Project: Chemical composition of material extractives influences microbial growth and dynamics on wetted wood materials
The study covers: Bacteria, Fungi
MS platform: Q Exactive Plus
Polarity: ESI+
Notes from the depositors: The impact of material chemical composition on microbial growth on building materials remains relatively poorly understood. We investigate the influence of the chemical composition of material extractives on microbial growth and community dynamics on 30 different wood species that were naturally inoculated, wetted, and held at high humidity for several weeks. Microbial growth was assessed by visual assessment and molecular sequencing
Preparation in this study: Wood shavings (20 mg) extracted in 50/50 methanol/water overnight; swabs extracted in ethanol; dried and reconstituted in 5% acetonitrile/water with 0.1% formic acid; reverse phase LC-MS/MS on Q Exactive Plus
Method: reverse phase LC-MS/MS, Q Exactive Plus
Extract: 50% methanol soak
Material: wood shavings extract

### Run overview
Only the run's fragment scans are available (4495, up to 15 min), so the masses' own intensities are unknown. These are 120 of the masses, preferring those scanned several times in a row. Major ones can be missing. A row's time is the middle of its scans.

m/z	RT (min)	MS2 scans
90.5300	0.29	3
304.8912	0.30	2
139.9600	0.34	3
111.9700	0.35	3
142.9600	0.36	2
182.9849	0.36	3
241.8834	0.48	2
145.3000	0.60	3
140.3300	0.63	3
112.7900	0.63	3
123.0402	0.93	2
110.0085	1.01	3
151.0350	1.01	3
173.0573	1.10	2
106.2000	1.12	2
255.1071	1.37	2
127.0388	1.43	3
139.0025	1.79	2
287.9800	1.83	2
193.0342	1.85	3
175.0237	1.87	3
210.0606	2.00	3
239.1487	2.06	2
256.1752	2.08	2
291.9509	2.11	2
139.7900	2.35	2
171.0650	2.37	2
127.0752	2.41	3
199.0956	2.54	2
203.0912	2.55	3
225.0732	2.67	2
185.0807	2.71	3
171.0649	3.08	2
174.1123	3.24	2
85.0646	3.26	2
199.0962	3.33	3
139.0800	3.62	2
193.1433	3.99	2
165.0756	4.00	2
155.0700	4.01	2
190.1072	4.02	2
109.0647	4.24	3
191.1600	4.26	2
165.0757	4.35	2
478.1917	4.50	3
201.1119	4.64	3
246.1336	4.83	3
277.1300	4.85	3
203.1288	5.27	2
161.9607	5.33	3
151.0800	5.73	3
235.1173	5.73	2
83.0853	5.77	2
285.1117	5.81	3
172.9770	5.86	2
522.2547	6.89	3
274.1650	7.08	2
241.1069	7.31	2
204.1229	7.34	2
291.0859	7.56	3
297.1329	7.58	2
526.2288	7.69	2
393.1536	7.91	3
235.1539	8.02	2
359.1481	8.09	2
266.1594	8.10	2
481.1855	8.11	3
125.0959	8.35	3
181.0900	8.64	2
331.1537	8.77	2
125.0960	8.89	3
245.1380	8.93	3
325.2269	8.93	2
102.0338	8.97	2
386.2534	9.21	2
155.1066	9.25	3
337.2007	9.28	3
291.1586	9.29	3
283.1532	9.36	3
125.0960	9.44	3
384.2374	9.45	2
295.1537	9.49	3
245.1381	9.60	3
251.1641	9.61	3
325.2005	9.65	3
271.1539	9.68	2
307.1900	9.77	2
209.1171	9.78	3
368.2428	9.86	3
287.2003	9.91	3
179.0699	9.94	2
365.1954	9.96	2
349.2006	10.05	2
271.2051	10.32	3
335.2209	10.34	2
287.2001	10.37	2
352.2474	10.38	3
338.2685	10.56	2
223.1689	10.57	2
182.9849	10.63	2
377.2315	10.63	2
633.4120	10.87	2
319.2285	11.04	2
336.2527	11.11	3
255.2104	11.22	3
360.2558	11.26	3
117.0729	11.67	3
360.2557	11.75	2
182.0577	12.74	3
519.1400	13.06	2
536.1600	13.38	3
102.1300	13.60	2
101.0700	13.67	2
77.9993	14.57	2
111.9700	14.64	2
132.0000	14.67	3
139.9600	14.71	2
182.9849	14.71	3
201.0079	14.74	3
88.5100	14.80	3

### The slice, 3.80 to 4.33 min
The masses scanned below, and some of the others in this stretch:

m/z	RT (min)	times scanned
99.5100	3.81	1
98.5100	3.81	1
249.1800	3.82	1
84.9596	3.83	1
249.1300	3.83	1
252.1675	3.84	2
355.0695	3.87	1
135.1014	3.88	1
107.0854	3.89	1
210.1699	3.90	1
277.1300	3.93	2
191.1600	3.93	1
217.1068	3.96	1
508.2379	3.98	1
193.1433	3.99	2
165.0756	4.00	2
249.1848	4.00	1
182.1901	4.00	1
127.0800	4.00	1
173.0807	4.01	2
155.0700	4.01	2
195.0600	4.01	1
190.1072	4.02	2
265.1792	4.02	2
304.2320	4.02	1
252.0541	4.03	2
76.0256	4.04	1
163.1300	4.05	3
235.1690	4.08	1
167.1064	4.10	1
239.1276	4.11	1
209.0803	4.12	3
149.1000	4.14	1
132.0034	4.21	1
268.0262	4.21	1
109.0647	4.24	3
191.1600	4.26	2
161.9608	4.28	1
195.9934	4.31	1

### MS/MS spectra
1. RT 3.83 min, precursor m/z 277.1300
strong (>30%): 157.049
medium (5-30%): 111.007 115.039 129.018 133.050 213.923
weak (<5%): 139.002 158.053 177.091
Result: Fragments with one fitting formula: 157.049 C7H9O4+, 133.050 C5H9O4+, 115.039 C5H7O3+.

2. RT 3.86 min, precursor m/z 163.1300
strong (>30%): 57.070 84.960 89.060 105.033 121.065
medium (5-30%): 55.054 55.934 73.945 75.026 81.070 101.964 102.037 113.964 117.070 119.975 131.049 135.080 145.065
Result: Fragments with one fitting formula: 89.060 C4H9O2+. Commonly read as 89.060 (polyethylene glycol unit), though other structures fit.

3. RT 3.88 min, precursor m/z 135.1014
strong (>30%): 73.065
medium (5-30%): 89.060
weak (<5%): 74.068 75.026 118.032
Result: Likely 2-(2-Ethoxyethoxy)ethanol, CCOCCOCCO (C6H14O3, [M+H]+). Confidence 0.80.
Chance of each structure for C6H14O3 [M+H]+:
- 2-(2-Ethoxyethoxy)ethanol, CCOCCOCCO 80%
- something else 20%
Peak assignments:
- 89.060 = C4H9O2+ (loss of C2H6O)
- 73.065 = C4H9O+ (*CCOCC)

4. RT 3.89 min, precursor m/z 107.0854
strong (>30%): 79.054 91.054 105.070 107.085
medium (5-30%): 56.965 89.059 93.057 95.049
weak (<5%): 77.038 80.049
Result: Composition C8H11+; not identified further. May be an in-source fragment. Confidence 1.00.
Peak assignments:
- 107.085 = C8H11+ precursor
- 91.054 = C7H7+ (loss of CH4)
- 79.054 = C6H7+ (loss of C2H4)
- 77.038 = C6H5+ (loss of C2H6)

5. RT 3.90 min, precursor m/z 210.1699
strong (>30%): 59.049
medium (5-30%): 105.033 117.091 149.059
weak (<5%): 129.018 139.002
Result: C9H24NO4+; most likely C9H20O4 as [M+NH4]+. No structure assigned. Confidence 0.97. Likely class: Organooxygen compounds.
Chance of each structure for C9H20O4 [M+NH4]+:
- 2-[2-(2-hydroxypropoxy)propoxy]propan-1-ol, CC(O)COC(C)COC(C)CO 8%
- 3-[3-(3-hydroxypropoxy)propoxy]propan-1-ol, OCCCOCCCOCCCO 8%
- something else 84%
Peak assignments:
- 117.091 = C6H13O2+
- 59.049 = C3H7O+

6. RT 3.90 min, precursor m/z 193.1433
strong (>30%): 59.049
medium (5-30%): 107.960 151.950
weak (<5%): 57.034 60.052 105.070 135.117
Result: C9H21O4+; most likely C9H20O4 as [M+H]+. No structure assigned. Confidence 0.94. Likely class: Organooxygen compounds.
Chance of each structure for C9H20O4 [M+H]+:
- 2-[2-(2-hydroxypropoxy)propoxy]propan-1-ol, CC(O)COC(C)COC(C)CO 26%
- 3-[3-(3-hydroxypropoxy)propoxy]propan-1-ol, OCCCOCCCOCCCO 3%
- something else 71%
Peak assignments:
- 59.049 = C3H7O+

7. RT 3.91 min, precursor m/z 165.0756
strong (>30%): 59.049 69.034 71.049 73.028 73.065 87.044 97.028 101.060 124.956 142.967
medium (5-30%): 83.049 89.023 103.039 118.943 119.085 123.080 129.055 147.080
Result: C6H13O5+; most likely C6H12O5 as [M+H]+. No structure assigned. Confidence 0.96.
Chance of each structure for C6H12O5 [M+H]+:
- 2-o-methylxylose, COC(C=O)C(O)C(O)CO 4%
- 3,3,4-trihydroxy-2-methoxypentanal, COC(C=O)C(O)(O)C(C)O 3%
- 3-O-Methyl-xylose, COC(C(O)C=O)C(O)CO 3%
- COC(C(=O)O)C(O)C(C)O (in silico) 3%
- something else 87%
Peak assignments:
- 129.055 = C6H9O3+ (loss of 2 H2O)
- 103.039 = C4H7O3+ (loss of C2H6O2)
- 101.060 = C5H9O2+ (loss of CH2O2 + H2O)
- 97.028 = C5H5O2+
- 89.023 = C3H5O3+ (loss of C3H8O2)
- 87.044 = C4H7O2+ (loss of C2H6O3)
- 83.049 = C5H7O+
- 73.065 = C4H9O+ (loss of C2H4O4)
- 73.028 = C3H5O2+ (loss of C3H8O3)
- 71.049 = C4H7O+ (loss of C2H6O4)
- 69.034 = C4H5O+
- 59.049 = C3H7O+

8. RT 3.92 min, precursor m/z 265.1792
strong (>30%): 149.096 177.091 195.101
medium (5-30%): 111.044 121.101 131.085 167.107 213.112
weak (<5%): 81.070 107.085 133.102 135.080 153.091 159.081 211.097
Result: Composition C16H25O3+; not identified further. Confidence 0.99.
Peak assignments:
- 195.101 = C11H15O3+ (loss of C5H10)
- 177.091 = C11H13O2+ (loss of C5H12O)
- 167.107 = C10H15O2+ (loss of C6H10O)
- 153.091 = C9H13O2+
- 149.096 = C10H13O+
- 131.085 = C10H11+
- 121.101 = C9H13+
- 111.044 = C6H7O2+
- 107.085 = C8H11+

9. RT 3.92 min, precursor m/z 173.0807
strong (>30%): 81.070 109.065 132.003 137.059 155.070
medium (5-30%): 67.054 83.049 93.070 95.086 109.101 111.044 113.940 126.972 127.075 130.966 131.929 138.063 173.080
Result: Tentative composition C8H13O4+. May be an in-source fragment. Confidence 0.82.
Peak assignments:
- 173.080 = C8H13O4+ precursor
- 155.070 = C8H11O3+ (loss of H2O)
- 137.059 = C8H9O2+ (loss of 2 H2O)
- 127.075 = C7H11O2+ (loss of CH2O2)
- 111.044 = C6H7O2+ (loss of C2H6O2)
- 109.065 = C7H9O+ (loss of CH2O2 + H2O)
- 95.086 = C7H11+ (loss of CH2O4)
- 93.070 = C7H9+ (loss of CH4O4)
- 83.049 = C5H7O+ (loss of C3H6O3)
- 81.070 = C6H9+ (loss of C2H4O4)
- 67.054 = C5H7+

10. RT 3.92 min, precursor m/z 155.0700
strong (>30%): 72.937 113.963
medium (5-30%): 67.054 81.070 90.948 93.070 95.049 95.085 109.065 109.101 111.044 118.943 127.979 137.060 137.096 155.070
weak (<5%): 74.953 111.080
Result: C8H11O3+; most likely C8H10O3 as [M+H]+. No structure assigned. Much of the strong signal is not assigned to this ion.

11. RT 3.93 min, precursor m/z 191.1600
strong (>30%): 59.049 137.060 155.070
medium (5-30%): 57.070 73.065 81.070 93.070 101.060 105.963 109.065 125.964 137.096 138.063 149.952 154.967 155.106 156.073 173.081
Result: No annotation.

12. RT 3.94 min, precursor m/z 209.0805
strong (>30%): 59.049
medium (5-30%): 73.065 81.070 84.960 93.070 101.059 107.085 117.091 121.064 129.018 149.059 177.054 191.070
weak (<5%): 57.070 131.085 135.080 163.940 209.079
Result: Composition C11H13O4+; not identified further. Confidence 0.99.
Peak assignments:
- 209.079 = C11H13O4+ precursor
- 191.070 = C11H11O3+ (loss of H2O)
- 177.054 = C10H9O3+ (loss of CH4O)
- 149.059 = C9H9O2+ (loss of C2H4O2)
- 129.018 = C5H5O4+ (loss of C6H8)
- 121.064 = C8H9O+ (loss of C3H4O3)
- 107.085 = C8H11+
- 101.059 = C5H9O2+
- 93.070 = C7H9+
- 81.070 = C6H9+
- 73.065 = C4H9O+
- 59.049 = C3H7O+

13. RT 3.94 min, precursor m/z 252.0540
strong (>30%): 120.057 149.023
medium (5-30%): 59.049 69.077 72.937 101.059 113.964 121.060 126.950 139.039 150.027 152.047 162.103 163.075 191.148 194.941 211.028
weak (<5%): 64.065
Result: Fragments with one fitting formula: 101.059 C5H9O2+, 59.049 C3H7O+.

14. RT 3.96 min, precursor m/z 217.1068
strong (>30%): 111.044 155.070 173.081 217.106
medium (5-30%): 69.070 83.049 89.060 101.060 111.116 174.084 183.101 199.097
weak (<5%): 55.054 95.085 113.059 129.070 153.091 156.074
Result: Composition C10H17O5+; not identified further. Confidence 0.99.
Peak assignments:
- 217.106 = C10H17O5+ precursor
- 199.097 = C10H15O4+ (loss of H2O)
- 173.081 = C8H13O4+ (loss of C2H4O)
- 155.070 = C8H11O3+ (loss of C2H6O2)
- 153.091 = C9H13O2+ (loss of CH2O2 + H2O)
- 113.059 = C6H9O2+
- 111.116 = C8H15+
- 111.044 = C6H7O2+
- 101.060 = C5H9O2+
- 95.085 = C7H11+
- 89.060 = C4H9O2+
- 83.049 = C5H7O+
- 69.070 = C5H9+
- 55.054 = C4H7+

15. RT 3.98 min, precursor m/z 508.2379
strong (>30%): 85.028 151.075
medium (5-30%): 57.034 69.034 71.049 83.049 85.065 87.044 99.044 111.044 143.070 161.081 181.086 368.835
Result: C22H38NO12+; most likely C22H34O12 as [M+NH4]+. No structure assigned. Confidence 0.99.
Peak assignments:
- 181.086 = C10H13O3+
- 161.081 = C7H13O4+
- 151.075 = C9H11O2+
- 143.070 = C7H11O3+
- 111.044 = C6H7O2+
- 99.044 = C5H7O2+
- 87.044 = C4H7O2+
- 85.065 = C5H9O+
- 85.028 = C4H5O2+
- 83.049 = C5H7O+
- 71.049 = C4H7O+
- 69.034 = C4H5O+
- 57.034 = C3H5O+

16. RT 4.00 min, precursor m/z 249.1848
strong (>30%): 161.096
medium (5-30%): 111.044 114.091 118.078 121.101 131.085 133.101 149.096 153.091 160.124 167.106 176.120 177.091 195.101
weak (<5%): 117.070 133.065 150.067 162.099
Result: Composition C16H25O2+; not identified further. May be an in-source fragment. Confidence 0.98.
Peak assignments:
- 177.091 = C11H13O2+ (loss of C5H12)
- 167.106 = C10H15O2+ (loss of C6H10)
- 161.096 = C11H13O+ (loss of C5H12O)
- 153.091 = C9H13O2+ (loss of C7H12)
- 149.096 = C10H13O+
- 133.101 = C10H13+
- 133.065 = C9H9O+
- 131.085 = C10H11+
- 121.101 = C9H13+
- 118.078 = C9H10+•
- 117.070 = C9H9+
- 111.044 = C6H7O2+

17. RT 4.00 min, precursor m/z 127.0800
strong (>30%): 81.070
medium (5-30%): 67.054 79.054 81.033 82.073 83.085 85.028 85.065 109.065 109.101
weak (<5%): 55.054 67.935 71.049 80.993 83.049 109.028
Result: Unknown.

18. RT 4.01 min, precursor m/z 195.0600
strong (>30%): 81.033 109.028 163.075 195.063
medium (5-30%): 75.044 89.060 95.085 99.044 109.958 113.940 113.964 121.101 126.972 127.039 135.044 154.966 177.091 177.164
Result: Fragments with one fitting formula: 127.039 C6H7O3+, 95.085 C7H11+, 81.033 C5H5O+.

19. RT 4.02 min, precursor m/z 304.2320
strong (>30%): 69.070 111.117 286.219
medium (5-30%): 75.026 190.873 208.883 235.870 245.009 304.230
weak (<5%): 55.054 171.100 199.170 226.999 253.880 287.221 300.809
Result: Fragments with one fitting formula: 111.117 C8H15+, 69.070 C5H9+.

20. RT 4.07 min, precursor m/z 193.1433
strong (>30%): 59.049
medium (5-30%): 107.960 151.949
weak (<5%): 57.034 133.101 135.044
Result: C9H21O4+; most likely C9H20O4 as [M+H]+. No structure assigned. Confidence 0.91. Likely class: Organooxygen compounds.
Chance of each structure for C9H20O4 [M+H]+:
- 2-[2-(2-hydroxypropoxy)propoxy]propan-1-ol, CC(O)COC(C)COC(C)CO 35%
- 3-[3-(3-hydroxypropoxy)propoxy]propan-1-ol, OCCCOCCCOCCCO 5%
- 1-[2-(2-hydroxypropoxy)propoxy]propan-2-ol, CC(O)COCC(C)OCC(C)O 3%
- something else 57%
Peak assignments:
- 59.049 = C3H7O+

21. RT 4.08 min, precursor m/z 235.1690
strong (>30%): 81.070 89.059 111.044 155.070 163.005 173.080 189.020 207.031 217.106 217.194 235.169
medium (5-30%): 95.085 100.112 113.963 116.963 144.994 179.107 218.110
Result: Tentative composition C15H23O2+. Much of the strong signal is not assigned to this ion.

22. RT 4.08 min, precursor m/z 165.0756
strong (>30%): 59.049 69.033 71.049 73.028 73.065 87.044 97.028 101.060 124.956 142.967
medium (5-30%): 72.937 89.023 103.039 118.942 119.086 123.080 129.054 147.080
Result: C6H13O5+; most likely C6H12O5 as [M+H]+. No structure assigned. Confidence 0.97.
Chance of each structure for C6H12O5 [M+H]+:
- 2-o-methylxylose, COC(C=O)C(O)C(O)CO 4%
- 3,3,4-trihydroxy-2-methoxypentanal, COC(C=O)C(O)(O)C(C)O 3%
- 3-O-Methyl-xylose, COC(C(O)C=O)C(O)CO 3%
- COC(C(=O)O)C(O)C(C)O (in silico) 3%
- something else 87%
Peak assignments:
- 129.054 = C6H9O3+ (loss of 2 H2O)
- 103.039 = C4H7O3+ (loss of C2H6O2)
- 101.060 = C5H9O2+ (loss of CH2O2 + H2O)
- 97.028 = C5H5O2+
- 89.023 = C3H5O3+ (loss of C3H8O2)
- 87.044 = C4H7O2+ (loss of C2H6O3)
- 73.065 = C4H9O+ (loss of C2H4O4)
- 73.028 = C3H5O2+ (loss of C3H8O3)
- 71.049 = C4H7O+ (loss of C2H6O4)
- 69.033 = C4H5O+
- 59.049 = C3H7O+

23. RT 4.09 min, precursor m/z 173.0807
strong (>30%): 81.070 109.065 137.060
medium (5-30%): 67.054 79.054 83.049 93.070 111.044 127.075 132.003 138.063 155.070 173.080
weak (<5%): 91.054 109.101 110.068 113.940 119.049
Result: Composition C8H13O4+; not identified further. May be an in-source fragment. Confidence 1.00.
Peak assignments:
- 173.080 = C8H13O4+ precursor
- 155.070 = C8H11O3+ (loss of H2O)
- 137.060 = C8H9O2+ (loss of 2 H2O)
- 127.075 = C7H11O2+ (loss of CH2O2)
- 119.049 = C8H7O+ (loss of 3 H2O)
- 111.044 = C6H7O2+ (loss of C2H6O2)
- 109.065 = C7H9O+ (loss of CH2O2 + H2O)
- 93.070 = C7H9+ (loss of CH4O4)
- 83.049 = C5H7O+ (loss of C3H6O3)
- 81.070 = C6H9+ (loss of C2H4O4)
- 79.054 = C6H7+ (loss of C2H6O4)
- 67.054 = C5H7+

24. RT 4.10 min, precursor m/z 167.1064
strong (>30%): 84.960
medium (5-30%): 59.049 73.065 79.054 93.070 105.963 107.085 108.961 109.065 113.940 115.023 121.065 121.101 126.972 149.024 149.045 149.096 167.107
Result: C10H15O2+; most likely C10H14O2 as [M+H]+. No structure assigned. Much of the strong signal is not assigned to this ion.

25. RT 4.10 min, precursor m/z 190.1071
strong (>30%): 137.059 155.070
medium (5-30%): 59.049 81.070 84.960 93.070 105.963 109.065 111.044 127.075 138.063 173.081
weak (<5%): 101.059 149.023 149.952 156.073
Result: Composition C8H16NO4+; not identified further. Confidence 1.00.
Peak assignments:
- 173.081 = C8H13O4+ (loss of NH3)
- 155.070 = C8H11O3+ (loss of H2O + NH3)
- 137.059 = C8H9O2+ (loss of 2 H2O + NH3)
- 127.075 = C7H11O2+ (loss of CH5NO2)
- 111.044 = C6H7O2+
- 109.065 = C7H9O+
- 93.070 = C7H9+
- 81.070 = C6H9+
- 59.049 = C3H7O+

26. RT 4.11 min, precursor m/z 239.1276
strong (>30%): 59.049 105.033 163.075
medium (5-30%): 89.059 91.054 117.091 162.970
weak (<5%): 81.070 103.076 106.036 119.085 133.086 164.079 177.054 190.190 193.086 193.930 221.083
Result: C13H19O4+; most likely C13H18O4 as [M+H]+. No structure assigned. Confidence 0.97.
Chance of each structure for C13H18O4 [M+H]+:
- 2-[2-(2-methoxyethoxy)ethoxy]-1-phenylethanone, COCCOCCOCC(=O)c1ccccc1 14%
- 1-(2-hydroxypropoxy)propan-2-yl benzoate, CC(O)COCC(C)OC(=O)c1ccccc1 9%
- something else 77%
Peak assignments:
- 163.075 = C10H11O2+ (loss of C3H8O2)
- 119.085 = C9H11+
- 117.091 = C6H13O2+
- 105.033 = C7H5O+
- 103.076 = C5H11O2+
- 91.054 = C7H7+
- 89.059 = C4H9O2+
- 59.049 = C3H7O+

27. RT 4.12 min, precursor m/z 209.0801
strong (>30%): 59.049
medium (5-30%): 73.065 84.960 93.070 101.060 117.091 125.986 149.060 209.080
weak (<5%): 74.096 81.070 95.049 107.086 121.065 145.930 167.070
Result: Composition C11H13O4+; not identified further. Confidence 0.99.
Peak assignments:
- 209.080 = C11H13O4+ precursor
- 149.060 = C9H9O2+ (loss of C2H4O2)
- 121.065 = C8H9O+ (loss of C3H4O3)
- 101.060 = C5H9O2+
- 93.070 = C7H9+
- 81.070 = C6H9+
- 73.065 = C4H9O+
- 59.049 = C3H7O+

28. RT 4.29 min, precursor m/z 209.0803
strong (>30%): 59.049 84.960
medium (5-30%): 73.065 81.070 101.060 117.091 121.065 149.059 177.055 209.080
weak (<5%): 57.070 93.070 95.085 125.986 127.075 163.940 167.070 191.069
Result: Composition C11H13O4+; not identified further. Confidence 0.99.
Peak assignments:
- 209.080 = C11H13O4+ precursor
- 191.069 = C11H11O3+ (loss of H2O)
- 177.055 = C10H9O3+ (loss of CH4O)
- 167.070 = C9H11O3+ (loss of C2H2O)
- 149.059 = C9H9O2+ (loss of C2H4O2)
- 127.075 = C7H11O2+ (loss of C4H2O2)
- 121.065 = C8H9O+ (loss of C3H4O3)
- 101.060 = C5H9O2+
- 95.085 = C7H11+
- 93.070 = C7H9+
- 81.070 = C6H9+
- 73.065 = C4H9O+
- 59.049 = C3H7O+
- 57.070 = C4H9+

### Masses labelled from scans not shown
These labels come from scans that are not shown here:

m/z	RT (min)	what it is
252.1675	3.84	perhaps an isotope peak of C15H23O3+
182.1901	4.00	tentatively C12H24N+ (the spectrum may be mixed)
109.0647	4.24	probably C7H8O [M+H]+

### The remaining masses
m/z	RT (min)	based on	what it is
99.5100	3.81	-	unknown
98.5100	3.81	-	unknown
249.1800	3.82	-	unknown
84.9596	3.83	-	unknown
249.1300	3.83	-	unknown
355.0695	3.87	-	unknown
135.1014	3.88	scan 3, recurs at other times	likely 2-(2-Ethoxyethoxy)ethanol, C6H14O3 [M+H]+, usually a lab contaminant (perhaps background, or a peak's tail)
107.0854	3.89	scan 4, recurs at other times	C8H11+ (perhaps background, or a peak's tail)
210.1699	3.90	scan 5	probably C9H20O4 [M+NH4]+
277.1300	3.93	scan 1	unknown
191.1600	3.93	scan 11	unknown
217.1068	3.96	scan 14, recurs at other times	C10H17O5+ (perhaps background, or a peak's tail)
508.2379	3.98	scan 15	probably C22H34O12 [M+NH4]+
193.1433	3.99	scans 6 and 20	probably C9H20O4 [M+H]+
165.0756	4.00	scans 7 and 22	probably C6H12O5 [M+H]+
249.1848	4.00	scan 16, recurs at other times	C16H25O2+ (perhaps background, or a peak's tail)
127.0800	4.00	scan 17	unknown
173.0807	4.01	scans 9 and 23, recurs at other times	tentatively C8H13O4+ (perhaps background, or a peak's tail)
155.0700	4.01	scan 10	probably C8H10O3 [M+H]+ (the spectrum may be mixed)
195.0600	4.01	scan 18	unknown
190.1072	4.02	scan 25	C8H16NO4+
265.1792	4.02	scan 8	C16H25O3+
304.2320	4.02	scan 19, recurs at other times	unknown (perhaps background, or a peak's tail)
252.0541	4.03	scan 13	unknown
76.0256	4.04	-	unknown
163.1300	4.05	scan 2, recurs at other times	unknown (perhaps background, or a peak's tail)
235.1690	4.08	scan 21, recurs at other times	tentatively C15H23O2+ (the spectrum may be mixed) (perhaps background, or a peak's tail)
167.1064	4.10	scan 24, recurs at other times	probably C10H14O2 [M+H]+ (the spectrum may be mixed) (perhaps background, or a peak's tail)
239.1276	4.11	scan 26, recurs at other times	probably C13H18O4 [M+H]+ (perhaps background, or a peak's tail)
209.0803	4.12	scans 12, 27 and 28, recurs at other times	C11H13O4+ (perhaps background, or a peak's tail)
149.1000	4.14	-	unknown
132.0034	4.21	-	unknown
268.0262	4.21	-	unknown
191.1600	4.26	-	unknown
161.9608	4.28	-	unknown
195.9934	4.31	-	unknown